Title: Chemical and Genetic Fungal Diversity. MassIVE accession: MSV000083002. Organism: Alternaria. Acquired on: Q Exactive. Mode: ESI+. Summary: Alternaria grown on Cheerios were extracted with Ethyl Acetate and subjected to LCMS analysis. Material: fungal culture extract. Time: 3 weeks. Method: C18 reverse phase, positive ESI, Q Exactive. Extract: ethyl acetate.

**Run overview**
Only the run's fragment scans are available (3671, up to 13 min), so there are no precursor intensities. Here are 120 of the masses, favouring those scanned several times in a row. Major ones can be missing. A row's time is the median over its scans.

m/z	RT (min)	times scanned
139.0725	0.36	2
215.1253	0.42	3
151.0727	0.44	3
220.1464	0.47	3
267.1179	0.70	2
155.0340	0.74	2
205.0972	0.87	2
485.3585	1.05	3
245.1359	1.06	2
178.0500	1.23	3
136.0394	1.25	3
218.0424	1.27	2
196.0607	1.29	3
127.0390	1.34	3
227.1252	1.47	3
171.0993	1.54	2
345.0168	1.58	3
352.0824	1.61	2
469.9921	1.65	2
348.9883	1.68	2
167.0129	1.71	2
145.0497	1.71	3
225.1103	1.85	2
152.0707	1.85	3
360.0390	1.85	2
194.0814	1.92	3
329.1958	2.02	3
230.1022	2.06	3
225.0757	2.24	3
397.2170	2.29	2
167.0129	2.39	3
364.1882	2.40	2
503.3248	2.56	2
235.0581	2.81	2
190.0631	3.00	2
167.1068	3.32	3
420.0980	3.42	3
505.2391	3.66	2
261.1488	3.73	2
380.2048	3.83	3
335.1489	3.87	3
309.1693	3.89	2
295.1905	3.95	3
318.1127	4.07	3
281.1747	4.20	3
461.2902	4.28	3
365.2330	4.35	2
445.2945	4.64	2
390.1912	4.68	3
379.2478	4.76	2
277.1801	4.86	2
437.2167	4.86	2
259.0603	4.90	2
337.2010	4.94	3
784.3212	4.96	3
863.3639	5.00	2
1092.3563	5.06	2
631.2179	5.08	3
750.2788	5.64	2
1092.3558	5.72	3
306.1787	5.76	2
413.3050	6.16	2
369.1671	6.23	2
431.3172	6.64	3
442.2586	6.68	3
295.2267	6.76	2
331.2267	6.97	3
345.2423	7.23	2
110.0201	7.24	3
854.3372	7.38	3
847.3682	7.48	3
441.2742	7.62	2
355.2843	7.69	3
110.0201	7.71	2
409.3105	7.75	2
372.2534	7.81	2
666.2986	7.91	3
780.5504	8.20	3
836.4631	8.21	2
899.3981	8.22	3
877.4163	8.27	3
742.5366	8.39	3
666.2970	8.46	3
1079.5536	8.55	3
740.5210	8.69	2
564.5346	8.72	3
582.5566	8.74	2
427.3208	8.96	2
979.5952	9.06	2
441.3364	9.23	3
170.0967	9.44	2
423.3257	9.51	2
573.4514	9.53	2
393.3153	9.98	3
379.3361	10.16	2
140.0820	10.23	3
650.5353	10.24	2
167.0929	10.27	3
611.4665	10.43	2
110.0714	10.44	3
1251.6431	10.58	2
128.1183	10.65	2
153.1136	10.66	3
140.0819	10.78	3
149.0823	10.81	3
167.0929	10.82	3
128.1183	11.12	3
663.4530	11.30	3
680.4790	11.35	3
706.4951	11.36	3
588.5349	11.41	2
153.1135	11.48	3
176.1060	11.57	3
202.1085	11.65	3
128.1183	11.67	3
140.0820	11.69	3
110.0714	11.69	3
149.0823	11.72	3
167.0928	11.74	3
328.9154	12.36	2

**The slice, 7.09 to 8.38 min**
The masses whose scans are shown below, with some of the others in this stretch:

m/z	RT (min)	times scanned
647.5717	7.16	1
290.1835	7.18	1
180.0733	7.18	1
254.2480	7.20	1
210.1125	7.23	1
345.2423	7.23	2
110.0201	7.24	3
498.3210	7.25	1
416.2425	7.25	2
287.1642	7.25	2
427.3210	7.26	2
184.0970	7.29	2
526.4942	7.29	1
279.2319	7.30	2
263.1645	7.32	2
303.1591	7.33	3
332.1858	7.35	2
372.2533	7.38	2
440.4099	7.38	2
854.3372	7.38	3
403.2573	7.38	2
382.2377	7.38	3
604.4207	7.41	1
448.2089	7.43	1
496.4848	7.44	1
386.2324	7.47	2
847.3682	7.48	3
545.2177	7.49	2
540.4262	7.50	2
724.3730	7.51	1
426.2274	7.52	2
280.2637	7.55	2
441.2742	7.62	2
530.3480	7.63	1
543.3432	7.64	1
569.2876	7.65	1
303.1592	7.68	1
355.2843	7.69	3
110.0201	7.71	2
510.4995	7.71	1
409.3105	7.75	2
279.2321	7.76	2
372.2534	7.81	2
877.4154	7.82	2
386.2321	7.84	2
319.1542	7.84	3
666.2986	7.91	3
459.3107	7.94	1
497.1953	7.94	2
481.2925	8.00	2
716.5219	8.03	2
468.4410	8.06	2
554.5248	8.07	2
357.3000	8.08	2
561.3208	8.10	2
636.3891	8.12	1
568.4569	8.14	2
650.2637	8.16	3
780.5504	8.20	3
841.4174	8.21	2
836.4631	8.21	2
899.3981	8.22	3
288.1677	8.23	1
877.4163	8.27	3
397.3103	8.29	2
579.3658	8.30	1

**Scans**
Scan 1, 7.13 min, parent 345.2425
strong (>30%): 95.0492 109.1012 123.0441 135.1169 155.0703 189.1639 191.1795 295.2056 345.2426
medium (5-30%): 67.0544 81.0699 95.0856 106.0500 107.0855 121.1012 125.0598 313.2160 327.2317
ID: The ion is C22H33O3+. (p = 1.00).
Fragment ions: 67.0544 C5H7+; 81.0699 C6H9+; 95.0492 C6H7O+; 95.0856 C7H11+; 107.0855 C8H11+; 109.1012 C8H13+; 121.1012 C9H13+; 123.0441 C7H7O2+; 125.0598 C7H9O2+; 135.1169 C10H15+; 155.0703 C8H11O3+ (loss of C14H22); 189.1639 C14H21+ (loss of C8H12O3); 191.1795 C14H23+ (loss of C8H10O3); 295.2056 C21H27O+; 313.2160 C21H29O2+ (loss of CH4O); 327.2317 C22H31O2+ (loss of H2O); 345.2426 C22H33O3+ precursor

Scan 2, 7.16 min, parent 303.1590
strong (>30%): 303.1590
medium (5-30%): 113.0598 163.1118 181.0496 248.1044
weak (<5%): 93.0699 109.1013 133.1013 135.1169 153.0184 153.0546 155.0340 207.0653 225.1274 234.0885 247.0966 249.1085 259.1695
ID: The ion is C18H23O4+. (p = 0.98).
Fragment ions: 93.0699 C7H9+; 109.1013 C8H13+ (loss of C10H10O4); 113.0598 C6H9O2+ (loss of C12H14O2); 133.1013 C10H13+ (loss of C8H10O4); 135.1169 C10H15+ (loss of C8H8O4); 153.0184 C7H5O4+ (loss of C11H18); 153.0546 C8H9O3+ (loss of C10H14O); 155.0340 C7H7O4+ (loss of C11H16); 163.1118 C11H15O+ (loss of C7H8O3); 181.0496 C9H9O4+ (loss of C9H14); 207.0653 C11H11O4+ (loss of C7H12); 225.1274 C16H17O+ (loss of C2H6O3); 234.0885 C13H14O4+•; 247.0966 C14H15O4+ (loss of C4H8); 248.1044 C14H16O4+•; 259.1695 C17H23O2+ (loss of CO2); 303.1590 C18H23O4+ precursor

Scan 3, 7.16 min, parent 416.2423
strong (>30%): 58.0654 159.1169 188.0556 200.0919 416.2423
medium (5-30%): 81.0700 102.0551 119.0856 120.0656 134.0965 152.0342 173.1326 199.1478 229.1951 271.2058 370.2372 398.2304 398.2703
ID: Likely formula C24H33NO5 ([M+H]+, ion C24H34NO5+). (p = 0.95).
Fragment ions: 58.0654 C3H8N+; 81.0700 C6H9+; 102.0551 C4H8NO2+; 119.0856 C9H11+; 120.0656 C4H10NO3+; 134.0965 C9H12N+; 152.0342 C7H6NO3+; 159.1169 C12H15+; 173.1326 C13H17+; 188.0556 C7H10NO5+; 199.1478 C15H19+; 200.0919 C9H14NO4+; 229.1951 C17H25+ (loss of C7H9NO5); 271.2058 C19H27O+ (loss of C5H7NO4); 370.2372 C23H32NO3+ (loss of CH2O2); 416.2423 C24H34NO5+ precursor

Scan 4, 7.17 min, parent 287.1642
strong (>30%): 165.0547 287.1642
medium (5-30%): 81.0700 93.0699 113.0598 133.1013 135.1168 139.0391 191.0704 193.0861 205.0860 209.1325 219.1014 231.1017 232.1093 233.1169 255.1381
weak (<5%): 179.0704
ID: The ion is C18H23O3+. (p = 0.99).
Fragment ions: 81.0700 C6H9+; 93.0699 C7H9+ (loss of C11H14O3); 113.0598 C6H9O2+ (loss of C12H14O); 133.1013 C10H13+ (loss of C8H10O3); 135.1168 C10H15+ (loss of C8H8O3); 139.0391 C7H7O3+ (loss of C11H16); 165.0547 C9H9O3+ (loss of C9H14); 179.0704 C10H11O3+ (loss of C8H12); 191.0704 C11H11O3+ (loss of C7H12); 193.0861 C11H13O3+ (loss of C7H10); 205.0860 C12H13O3+ (loss of C6H10); 209.1325 C16H17+ (loss of C2H6O3); 219.1014 C13H15O3+ (loss of C5H8); 231.1017 C14H15O3+ (loss of C4H8); 232.1093 C14H16O3+•; 233.1169 C14H17O3+ (loss of C4H6); 255.1381 C17H19O2+ (loss of CH4O); 287.1642 C18H23O3+ precursor

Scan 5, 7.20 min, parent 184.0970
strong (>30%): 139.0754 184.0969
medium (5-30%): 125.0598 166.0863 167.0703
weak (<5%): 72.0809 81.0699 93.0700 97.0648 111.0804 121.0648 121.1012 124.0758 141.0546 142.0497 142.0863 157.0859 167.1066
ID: Likely formula C9H13NO3 ([M+H]+, ion C9H14NO3+). (p = 0.92).
Fragment ions: 72.0809 C4H10N+ (loss of C5H4O3); 81.0699 C6H9+ (loss of C3H5NO3); 93.0700 C7H9+ (loss of C2H5NO3); 97.0648 C6H9O+ (loss of C3H5NO2); 111.0804 C7H11O+ (loss of C2H3NO2); 121.0648 C8H9O+ (loss of CH5NO2); 124.0758 C7H10NO+ (loss of C2H4O2); 125.0598 C7H9O2+ (loss of C2H5NO); 139.0754 C8H11O2+ (loss of CH3NO); 141.0546 C7H9O3+ (loss of C2H5N); 142.0497 C6H8NO3+ (loss of C3H6); 142.0863 C7H12NO2+ (loss of C2H2O); 157.0859 C8H13O3+ (loss of HCN); 166.0863 C9H12NO2+ (loss of H2O); 167.0703 C9H11O3+ (loss of NH3); 184.0969 C9H14NO3+ precursor
Structure candidates for C9H13NO3 [M+H]+, most likely first: 3-Aipta, CC(=O)C1=C(O)C(C(C)C)NC1=O: 0.15; something else: 0.85

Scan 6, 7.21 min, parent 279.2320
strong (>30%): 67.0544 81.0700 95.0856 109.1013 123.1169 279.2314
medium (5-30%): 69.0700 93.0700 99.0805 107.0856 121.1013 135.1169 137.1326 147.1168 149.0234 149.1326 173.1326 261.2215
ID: The ion is C18H31O2+. (p = 1.00).
Fragment ions: 67.0544 C5H7+; 69.0700 C5H9+; 81.0700 C6H9+ (loss of C12H22O2); 93.0700 C7H9+ (loss of C11H22O2); 95.0856 C7H11+ (loss of C11H20O2); 99.0805 C6H11O+ (loss of C12H20O); 107.0856 C8H11+ (loss of C10H20O2); 109.1013 C8H13+ (loss of C10H18O2); 121.1013 C9H13+ (loss of C9H18O2); 123.1169 C9H15+ (loss of C9H16O2); 135.1169 C10H15+ (loss of C8H16O2); 137.1326 C10H17+ (loss of C8H14O2); 147.1168 C11H15+ (loss of C7H16O2); 149.1326 C11H17+ (loss of C7H14O2); 261.2215 C18H29O+ (loss of H2O); 279.2314 C18H31O2+ precursor

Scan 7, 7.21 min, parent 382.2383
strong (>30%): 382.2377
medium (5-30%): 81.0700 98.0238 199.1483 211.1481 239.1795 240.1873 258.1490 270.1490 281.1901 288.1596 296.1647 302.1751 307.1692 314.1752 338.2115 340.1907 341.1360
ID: The ion is C24H32NO3+. (p = 1.00).
Fragment ions: 81.0700 C6H9+; 98.0238 C4H4NO2+; 199.1483 C15H19+ (loss of C9H13NO3); 211.1481 C16H19+ (loss of C8H13NO3); 239.1795 C18H23+ (loss of C6H9NO3); 240.1873 C18H24+•; 258.1490 C16H20NO2+ (loss of C8H12O); 270.1490 C17H20NO2+ (loss of C7H12O); 281.1901 C20H25O+ (loss of C4H7NO2); 288.1596 C17H22NO3+ (loss of C7H10); 296.1647 C19H22NO2+ (loss of C5H10O); 302.1751 C18H24NO3+ (loss of C6H8); 307.1692 C21H23O2+ (loss of C3H9NO); 314.1752 C19H24NO3+ (loss of C5H8); 338.2115 C22H28NO2+ (loss of C2H4O); 340.1907 C21H26NO3+ (loss of C3H6); 382.2377 C24H32NO3+ precursor

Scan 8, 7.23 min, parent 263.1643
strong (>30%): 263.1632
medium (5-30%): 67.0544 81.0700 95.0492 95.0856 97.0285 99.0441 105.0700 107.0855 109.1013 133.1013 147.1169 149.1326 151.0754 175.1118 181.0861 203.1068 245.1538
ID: The ion is C16H23O3+. (p = 1.00).
Fragment ions: 67.0544 C5H7+ (loss of C11H16O3); 81.0700 C6H9+ (loss of C10H14O3); 95.0492 C6H7O+ (loss of C10H16O2); 95.0856 C7H11+ (loss of C9H12O3); 97.0285 C5H5O2+ (loss of C11H18O); 99.0441 C5H7O2+ (loss of C11H16O); 105.0700 C8H9+ (loss of C8H14O3); 107.0855 C8H11+ (loss of C8H12O3); 109.1013 C8H13+ (loss of C8H10O3); 133.1013 C10H13+ (loss of C6H10O3); 147.1169 C11H15+ (loss of C5H8O3); 149.1326 C11H17+ (loss of C5H6O3); 151.0754 C9H11O2+ (loss of C7H12O); 175.1118 C12H15O+ (loss of C4H8O2); 181.0861 C10H13O3+ (loss of C6H10); 203.1068 C13H15O2+ (loss of C3H8O); 245.1538 C16H21O2+ (loss of H2O); 263.1632 C16H23O3+ precursor
Structure candidates for C16H24O4 [M+H-H2O]+, most likely first: CC1CCCC=CC2CC(O)CC2C(O)C=CC(=O)O1: 0.28; something else: 0.72

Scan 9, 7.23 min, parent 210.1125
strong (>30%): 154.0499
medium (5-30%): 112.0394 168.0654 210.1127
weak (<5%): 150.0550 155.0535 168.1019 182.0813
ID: The ion is C11H16NO3+. (p = 1.00).
Fragment ions: 112.0394 C5H6NO2+ (loss of C6H10O); 150.0550 C8H8NO2+ (loss of C3H8O); 154.0499 C7H8NO3+ (loss of C4H8); 168.0654 C8H10NO3+ (loss of C3H6); 168.1019 C9H14NO2+ (loss of C2H2O); 182.0813 C9H12NO3+ (loss of C2H4); 210.1127 C11H16NO3+ precursor

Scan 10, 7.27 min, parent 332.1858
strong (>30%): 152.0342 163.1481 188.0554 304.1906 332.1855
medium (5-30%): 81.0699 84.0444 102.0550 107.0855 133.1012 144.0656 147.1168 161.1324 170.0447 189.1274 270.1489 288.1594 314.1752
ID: The ion is C19H26NO4+. (p = 1.00).
Fragment ions: 81.0699 C6H9+; 84.0444 C4H6NO+; 102.0550 C4H8NO2+; 107.0855 C8H11+; 133.1012 C10H13+ (loss of C9H13NO4); 144.0656 C6H10NO3+ (loss of C13H16O); 147.1168 C11H15+ (loss of C8H11NO4); 152.0342 C7H6NO3+ (loss of C12H20O); 161.1324 C12H17+ (loss of C7H9NO4); 163.1481 C12H19+ (loss of C7H7NO4); 170.0447 C7H8NO4+ (loss of C12H18); 189.1274 C13H17O+ (loss of C6H9NO3); 270.1489 C17H20NO2+ (loss of C2H6O2); 288.1594 C17H22NO3+ (loss of C2H4O); 304.1906 C18H26NO3+ (loss of CO); 314.1752 C19H24NO3+ (loss of H2O); 332.1855 C19H26NO4+ precursor

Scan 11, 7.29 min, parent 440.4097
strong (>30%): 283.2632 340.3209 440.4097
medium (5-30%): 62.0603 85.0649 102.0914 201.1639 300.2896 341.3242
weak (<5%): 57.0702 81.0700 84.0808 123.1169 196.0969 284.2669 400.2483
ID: Likely formula C27H53NO3 ([M+H]+, ion C27H54NO3+). (p = 0.96).
Fragment ions: 57.0702 C4H9+; 62.0603 C2H8NO+; 81.0700 C6H9+; 84.0808 C5H10N+; 85.0649 C5H9O+; 102.0914 C5H12NO+; 123.1169 C9H15+; 201.1639 C15H21+; 283.2632 C18H35O2+ (loss of C9H19NO); 300.2896 C18H38NO2+ (loss of C9H16O); 340.3209 C21H42NO2+ (loss of C6H12O); 440.4097 C27H54NO3+ precursor
Structure candidates for C27H53NO3 [M+H]+, most likely first: CCCCCCCCCCCCCCCC(=O)OCCN1C(C)(C)CC(O)CC1(C)C (in silico): 0.20; something else: 0.80

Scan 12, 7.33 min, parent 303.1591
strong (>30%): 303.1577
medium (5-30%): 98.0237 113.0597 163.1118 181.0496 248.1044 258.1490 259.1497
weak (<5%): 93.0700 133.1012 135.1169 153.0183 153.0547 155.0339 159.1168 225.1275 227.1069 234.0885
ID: Likely formula C18H22O4 ([M+H]+, ion C18H23O4+). (p = 0.95).
Fragment ions: 93.0700 C7H9+; 113.0597 C6H9O2+ (loss of C12H14O2); 133.1012 C10H13+ (loss of C8H10O4); 135.1169 C10H15+ (loss of C8H8O4); 153.0183 C7H5O4+ (loss of C11H18); 153.0547 C8H9O3+ (loss of C10H14O); 155.0339 C7H7O4+ (loss of C11H16); 159.1168 C12H15+ (loss of C6H8O4); 163.1118 C11H15O+ (loss of C7H8O3); 181.0496 C9H9O4+ (loss of C9H14); 225.1275 C16H17O+ (loss of C2H6O3); 227.1069 C15H15O2+ (loss of C3H8O2); 234.0885 C13H14O4+•; 248.1044 C14H16O4+•; 303.1577 C18H23O4+ precursor
Structure candidates for C18H22O4 [M+H]+, most likely first: prosolanapyrone III, CC=CC=CCCCCC=Cc1cc(OC)c(C=O)c(=O)o1: 0.21; C=C1CCC(=C(C)C)CC1CC1=C(O)C(=O)C(OC)=CC1=O: 0.09; Solanapyrone A, COc1cc(C2C(C)C=CC3CCCCC32)oc(=O)c1C=O: 0.07; something else: 0.63

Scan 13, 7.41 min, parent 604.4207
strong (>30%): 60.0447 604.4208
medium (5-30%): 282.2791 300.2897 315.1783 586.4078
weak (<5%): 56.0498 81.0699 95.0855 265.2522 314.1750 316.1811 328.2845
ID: Tentative composition C35H58NO7+. (p = 0.61).
Fragment ions: 56.0498 C3H6N+; 60.0447 C2H6NO+; 81.0699 C6H9+; 95.0855 C7H11+; 265.2522 C18H33O+; 282.2791 C18H36NO+; 300.2897 C18H38NO2+; 314.1750 C19H24NO3+; 328.2845 C19H38NO3+; 604.4208 C35H58NO7+ precursor

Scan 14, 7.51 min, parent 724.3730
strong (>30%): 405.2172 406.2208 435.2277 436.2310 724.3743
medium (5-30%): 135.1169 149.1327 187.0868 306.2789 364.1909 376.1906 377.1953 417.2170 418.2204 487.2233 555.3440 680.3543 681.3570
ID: By mass alone: 149.1327 C11H17+, 135.1169 C10H15+. No confident formula. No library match.

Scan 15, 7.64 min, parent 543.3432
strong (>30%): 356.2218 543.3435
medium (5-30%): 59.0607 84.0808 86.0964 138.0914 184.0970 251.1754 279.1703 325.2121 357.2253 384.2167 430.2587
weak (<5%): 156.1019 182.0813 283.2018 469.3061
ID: The ion is C31H47N2O6+. Another ion of the same compound would help confirm this. (p = 0.90).
Fragment ions: 59.0607 C2H7N2+; 84.0808 C5H10N+; 86.0964 C5H12N+; 138.0914 C8H12NO+; 156.1019 C8H14NO2+; 182.0813 C9H12NO3+; 184.0970 C9H14NO3+; 251.1754 C14H23N2O2+; 279.1703 C15H23N2O3+; 283.2018 C15H27N2O3+; 325.2121 C17H29N2O4+; 356.2218 C22H30NO3+ (loss of C9H17NO3); 384.2167 C23H30NO4+ (loss of C8H17NO2); 430.2587 C25H36NO5+ (loss of C6H11NO); 469.3061 C28H41N2O4+ (loss of C3H6O2); 543.3435 C31H47N2O6+ precursor

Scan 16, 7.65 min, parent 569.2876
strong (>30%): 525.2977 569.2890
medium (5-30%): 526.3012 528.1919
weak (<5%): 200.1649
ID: Tentative composition C34H42NaO6+. Another ion of the same compound would help confirm this. (p = 0.81).
Fragment ions: 525.2977 C33H42NaO4+ (loss of CO2); 569.2890 C34H42NaO6+ precursor

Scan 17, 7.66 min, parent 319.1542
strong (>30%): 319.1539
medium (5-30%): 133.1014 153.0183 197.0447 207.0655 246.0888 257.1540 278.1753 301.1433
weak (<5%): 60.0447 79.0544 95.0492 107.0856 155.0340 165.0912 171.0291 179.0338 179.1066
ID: Tentative composition C18H23O5+. (p = 0.85).
Fragment ions: 79.0544 C6H7+; 95.0492 C6H7O+; 107.0856 C8H11+; 133.1014 C10H13+ (loss of C8H10O5); 153.0183 C7H5O4+ (loss of C11H18O); 155.0340 C7H7O4+ (loss of C11H16O); 165.0912 C10H13O2+ (loss of C8H10O3); 171.0291 C7H7O5+ (loss of C11H16); 179.0338 C9H7O4+ (loss of C9H16O); 179.1066 C11H15O2+ (loss of C7H8O3); 197.0447 C9H9O5+ (loss of C9H14); 207.0655 C11H11O4+ (loss of C7H12O); 246.0888 C14H14O4+•; 257.1540 C17H21O2+ (loss of CH2O3); 301.1433 C18H21O4+ (loss of H2O); 319.1539 C18H23O5+ precursor

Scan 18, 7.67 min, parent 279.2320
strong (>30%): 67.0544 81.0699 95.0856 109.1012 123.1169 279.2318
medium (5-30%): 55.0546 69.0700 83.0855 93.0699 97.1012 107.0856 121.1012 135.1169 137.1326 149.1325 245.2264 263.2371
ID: The ion is C18H31O2+. (p = 1.00).
Fragment ions: 55.0546 C4H7+; 67.0544 C5H7+; 69.0700 C5H9+; 81.0699 C6H9+ (loss of C12H22O2); 83.0855 C6H11+ (loss of C12H20O2); 93.0699 C7H9+ (loss of C11H22O2); 95.0856 C7H11+ (loss of C11H20O2); 97.1012 C7H13+ (loss of C11H18O2); 107.0856 C8H11+ (loss of C10H20O2); 109.1012 C8H13+ (loss of C10H18O2); 121.1012 C9H13+ (loss of C9H18O2); 123.1169 C9H15+ (loss of C9H16O2); 135.1169 C10H15+ (loss of C8H16O2); 137.1326 C10H17+ (loss of C8H14O2); 149.1325 C11H17+ (loss of C7H14O2); 279.2318 C18H31O2+ precursor

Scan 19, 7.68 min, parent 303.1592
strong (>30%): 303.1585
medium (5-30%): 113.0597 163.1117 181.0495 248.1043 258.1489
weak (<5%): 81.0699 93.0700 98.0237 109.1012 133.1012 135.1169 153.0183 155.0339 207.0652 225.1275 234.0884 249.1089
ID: Likely formula C18H22O4 ([M+H]+, ion C18H23O4+). (p = 0.95).
Fragment ions: 81.0699 C6H9+; 93.0700 C7H9+; 109.1012 C8H13+ (loss of C10H10O4); 113.0597 C6H9O2+ (loss of C12H14O2); 133.1012 C10H13+ (loss of C8H10O4); 135.1169 C10H15+ (loss of C8H8O4); 153.0183 C7H5O4+ (loss of C11H18); 155.0339 C7H7O4+ (loss of C11H16); 163.1117 C11H15O+ (loss of C7H8O3); 181.0495 C9H9O4+ (loss of C9H14); 207.0652 C11H11O4+ (loss of C7H12); 225.1275 C16H17O+ (loss of C2H6O3); 234.0884 C13H14O4+•; 248.1043 C14H16O4+•; 303.1585 C18H23O4+ precursor
Structure candidates for C18H22O4 [M+H]+, most likely first: prosolanapyrone III, CC=CC=CCCCCC=Cc1cc(OC)c(C=O)c(=O)o1: 0.21; C=C1CCC(=C(C)C)CC1CC1=C(O)C(=O)C(OC)=CC1=O: 0.09; Solanapyrone A, COc1cc(C2C(C)C=CC3CCCCC32)oc(=O)c1C=O: 0.07; something else: 0.63

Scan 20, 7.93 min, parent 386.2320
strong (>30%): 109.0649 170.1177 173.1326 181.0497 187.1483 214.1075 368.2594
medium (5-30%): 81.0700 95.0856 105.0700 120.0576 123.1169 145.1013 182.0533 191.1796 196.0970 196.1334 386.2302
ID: Likely formula C23H31NO4 ([M+H]+, ion C23H32NO4+). (p = 0.90).
Fragment ions: 81.0700 C6H9+; 95.0856 C7H11+; 105.0700 C8H9+; 109.0649 C7H9O+; 120.0576 C8H8O+•; 123.1169 C9H15+; 145.1013 C11H13+; 170.1177 C9H16NO2+; 173.1326 C13H17+; 181.0497 C9H9O4+; 187.1483 C14H19+ (loss of C9H13NO4); 191.1796 C14H23+ (loss of C9H9NO4); 196.0970 C10H14NO3+ (loss of C13H18O); 196.1334 C11H18NO2+ (loss of C12H14O2); 214.1075 C10H16NO4+ (loss of C13H16); 386.2302 C23H32NO4+ precursor

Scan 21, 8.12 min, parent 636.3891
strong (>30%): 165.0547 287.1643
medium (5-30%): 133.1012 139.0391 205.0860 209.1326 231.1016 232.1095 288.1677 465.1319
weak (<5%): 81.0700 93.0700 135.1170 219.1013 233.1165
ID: By mass alone: 139.0391 C7H7O3+, 133.1012 C10H13+. No confident formula. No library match.

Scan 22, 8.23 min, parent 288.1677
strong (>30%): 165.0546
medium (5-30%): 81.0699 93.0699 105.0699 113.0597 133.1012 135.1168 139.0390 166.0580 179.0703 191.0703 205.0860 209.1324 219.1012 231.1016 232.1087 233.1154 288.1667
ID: Tentative composition C18H23O3+. The selected precursor is its M+1 isotope peak. (p = 0.77)

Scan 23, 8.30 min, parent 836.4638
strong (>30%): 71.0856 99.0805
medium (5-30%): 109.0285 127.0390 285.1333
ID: By mass alone: 127.0390 C6H7O3+, 109.0285 C6H5O2+, 99.0805 C6H11O+, 71.0856 C5H11+. No confident formula. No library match.

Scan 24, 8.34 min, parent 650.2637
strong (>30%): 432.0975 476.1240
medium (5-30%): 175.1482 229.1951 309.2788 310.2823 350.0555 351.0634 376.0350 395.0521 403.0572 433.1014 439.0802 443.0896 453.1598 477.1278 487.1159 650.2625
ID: No confident formula. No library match.

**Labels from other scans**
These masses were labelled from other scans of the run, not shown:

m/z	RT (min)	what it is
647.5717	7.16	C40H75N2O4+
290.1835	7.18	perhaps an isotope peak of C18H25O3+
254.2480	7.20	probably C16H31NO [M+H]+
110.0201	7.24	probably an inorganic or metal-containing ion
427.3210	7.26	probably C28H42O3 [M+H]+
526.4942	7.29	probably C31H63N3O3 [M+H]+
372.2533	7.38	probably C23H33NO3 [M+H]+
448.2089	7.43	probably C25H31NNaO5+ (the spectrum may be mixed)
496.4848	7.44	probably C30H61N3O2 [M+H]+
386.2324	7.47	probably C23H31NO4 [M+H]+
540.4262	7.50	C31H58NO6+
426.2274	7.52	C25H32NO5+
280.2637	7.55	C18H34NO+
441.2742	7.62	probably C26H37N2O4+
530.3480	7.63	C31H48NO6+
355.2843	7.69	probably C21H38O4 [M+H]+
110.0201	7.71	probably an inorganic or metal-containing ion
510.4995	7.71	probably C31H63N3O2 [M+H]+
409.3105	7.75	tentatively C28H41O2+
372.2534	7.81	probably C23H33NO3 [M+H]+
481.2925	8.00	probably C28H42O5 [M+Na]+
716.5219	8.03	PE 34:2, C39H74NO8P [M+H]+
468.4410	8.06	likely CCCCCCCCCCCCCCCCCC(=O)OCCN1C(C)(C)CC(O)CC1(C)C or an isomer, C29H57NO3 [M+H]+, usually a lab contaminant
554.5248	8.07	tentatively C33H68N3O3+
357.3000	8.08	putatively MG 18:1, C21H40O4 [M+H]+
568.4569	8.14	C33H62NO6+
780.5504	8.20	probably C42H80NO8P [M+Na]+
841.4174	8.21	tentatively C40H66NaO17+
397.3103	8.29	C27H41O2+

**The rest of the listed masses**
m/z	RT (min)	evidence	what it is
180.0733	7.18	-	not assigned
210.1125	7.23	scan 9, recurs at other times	C11H16NO3+ (perhaps background, or a peak's tail)
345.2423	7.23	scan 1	C22H33O3+
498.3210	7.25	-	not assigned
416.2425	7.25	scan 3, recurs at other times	probably C24H33NO5 [M+H]+ (perhaps background, or a peak's tail)
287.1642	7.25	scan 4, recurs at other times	C18H23O3+ (perhaps background, or a peak's tail)
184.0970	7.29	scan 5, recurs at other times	probably C9H13NO3 [M+H]+ (perhaps background, or a peak's tail)
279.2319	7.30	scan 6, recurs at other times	C18H31O2+ (perhaps background, or a peak's tail)
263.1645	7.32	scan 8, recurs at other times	C16H23O3+ (perhaps background, or a peak's tail)
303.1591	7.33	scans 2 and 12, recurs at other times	probably C18H22O4 [M+H]+ (perhaps background, or a peak's tail)
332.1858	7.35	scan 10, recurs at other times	C19H26NO4+ (perhaps background, or a peak's tail)
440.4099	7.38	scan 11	probably C27H53NO3 [M+H]+
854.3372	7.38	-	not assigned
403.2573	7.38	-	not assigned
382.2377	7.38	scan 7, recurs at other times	C24H32NO3+ (perhaps background, or a peak's tail)
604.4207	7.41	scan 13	tentatively C35H58NO7+
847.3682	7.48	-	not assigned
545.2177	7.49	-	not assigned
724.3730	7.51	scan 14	not assigned
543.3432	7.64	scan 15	probably C31H47N2O6+
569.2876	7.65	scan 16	tentatively C34H42NaO6+
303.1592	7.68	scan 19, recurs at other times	probably C18H22O4 [M+H]+ (perhaps background, or a peak's tail)
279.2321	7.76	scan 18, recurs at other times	C18H31O2+ (perhaps background, or a peak's tail)
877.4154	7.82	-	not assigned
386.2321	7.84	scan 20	probably C23H31NO4 [M+H]+
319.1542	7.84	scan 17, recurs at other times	tentatively C18H23O5+ (perhaps background, or a peak's tail)
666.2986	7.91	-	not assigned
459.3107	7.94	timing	probably [M+H]+ of the molecule that gives 481.2925 (C28H42O5)
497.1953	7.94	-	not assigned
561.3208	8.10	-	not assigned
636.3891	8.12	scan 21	not assigned
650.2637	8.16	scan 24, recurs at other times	not assigned (perhaps background, or a peak's tail)
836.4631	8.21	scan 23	not assigned
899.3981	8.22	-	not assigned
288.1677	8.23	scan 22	perhaps an isotope peak of C18H23O3+
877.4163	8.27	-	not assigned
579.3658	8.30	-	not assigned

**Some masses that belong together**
- At 8.00 min, 2 masses probably come from one molecule, C28H42O5: 481.2925 [M+Na]+ and 459.3107 [M+H]+.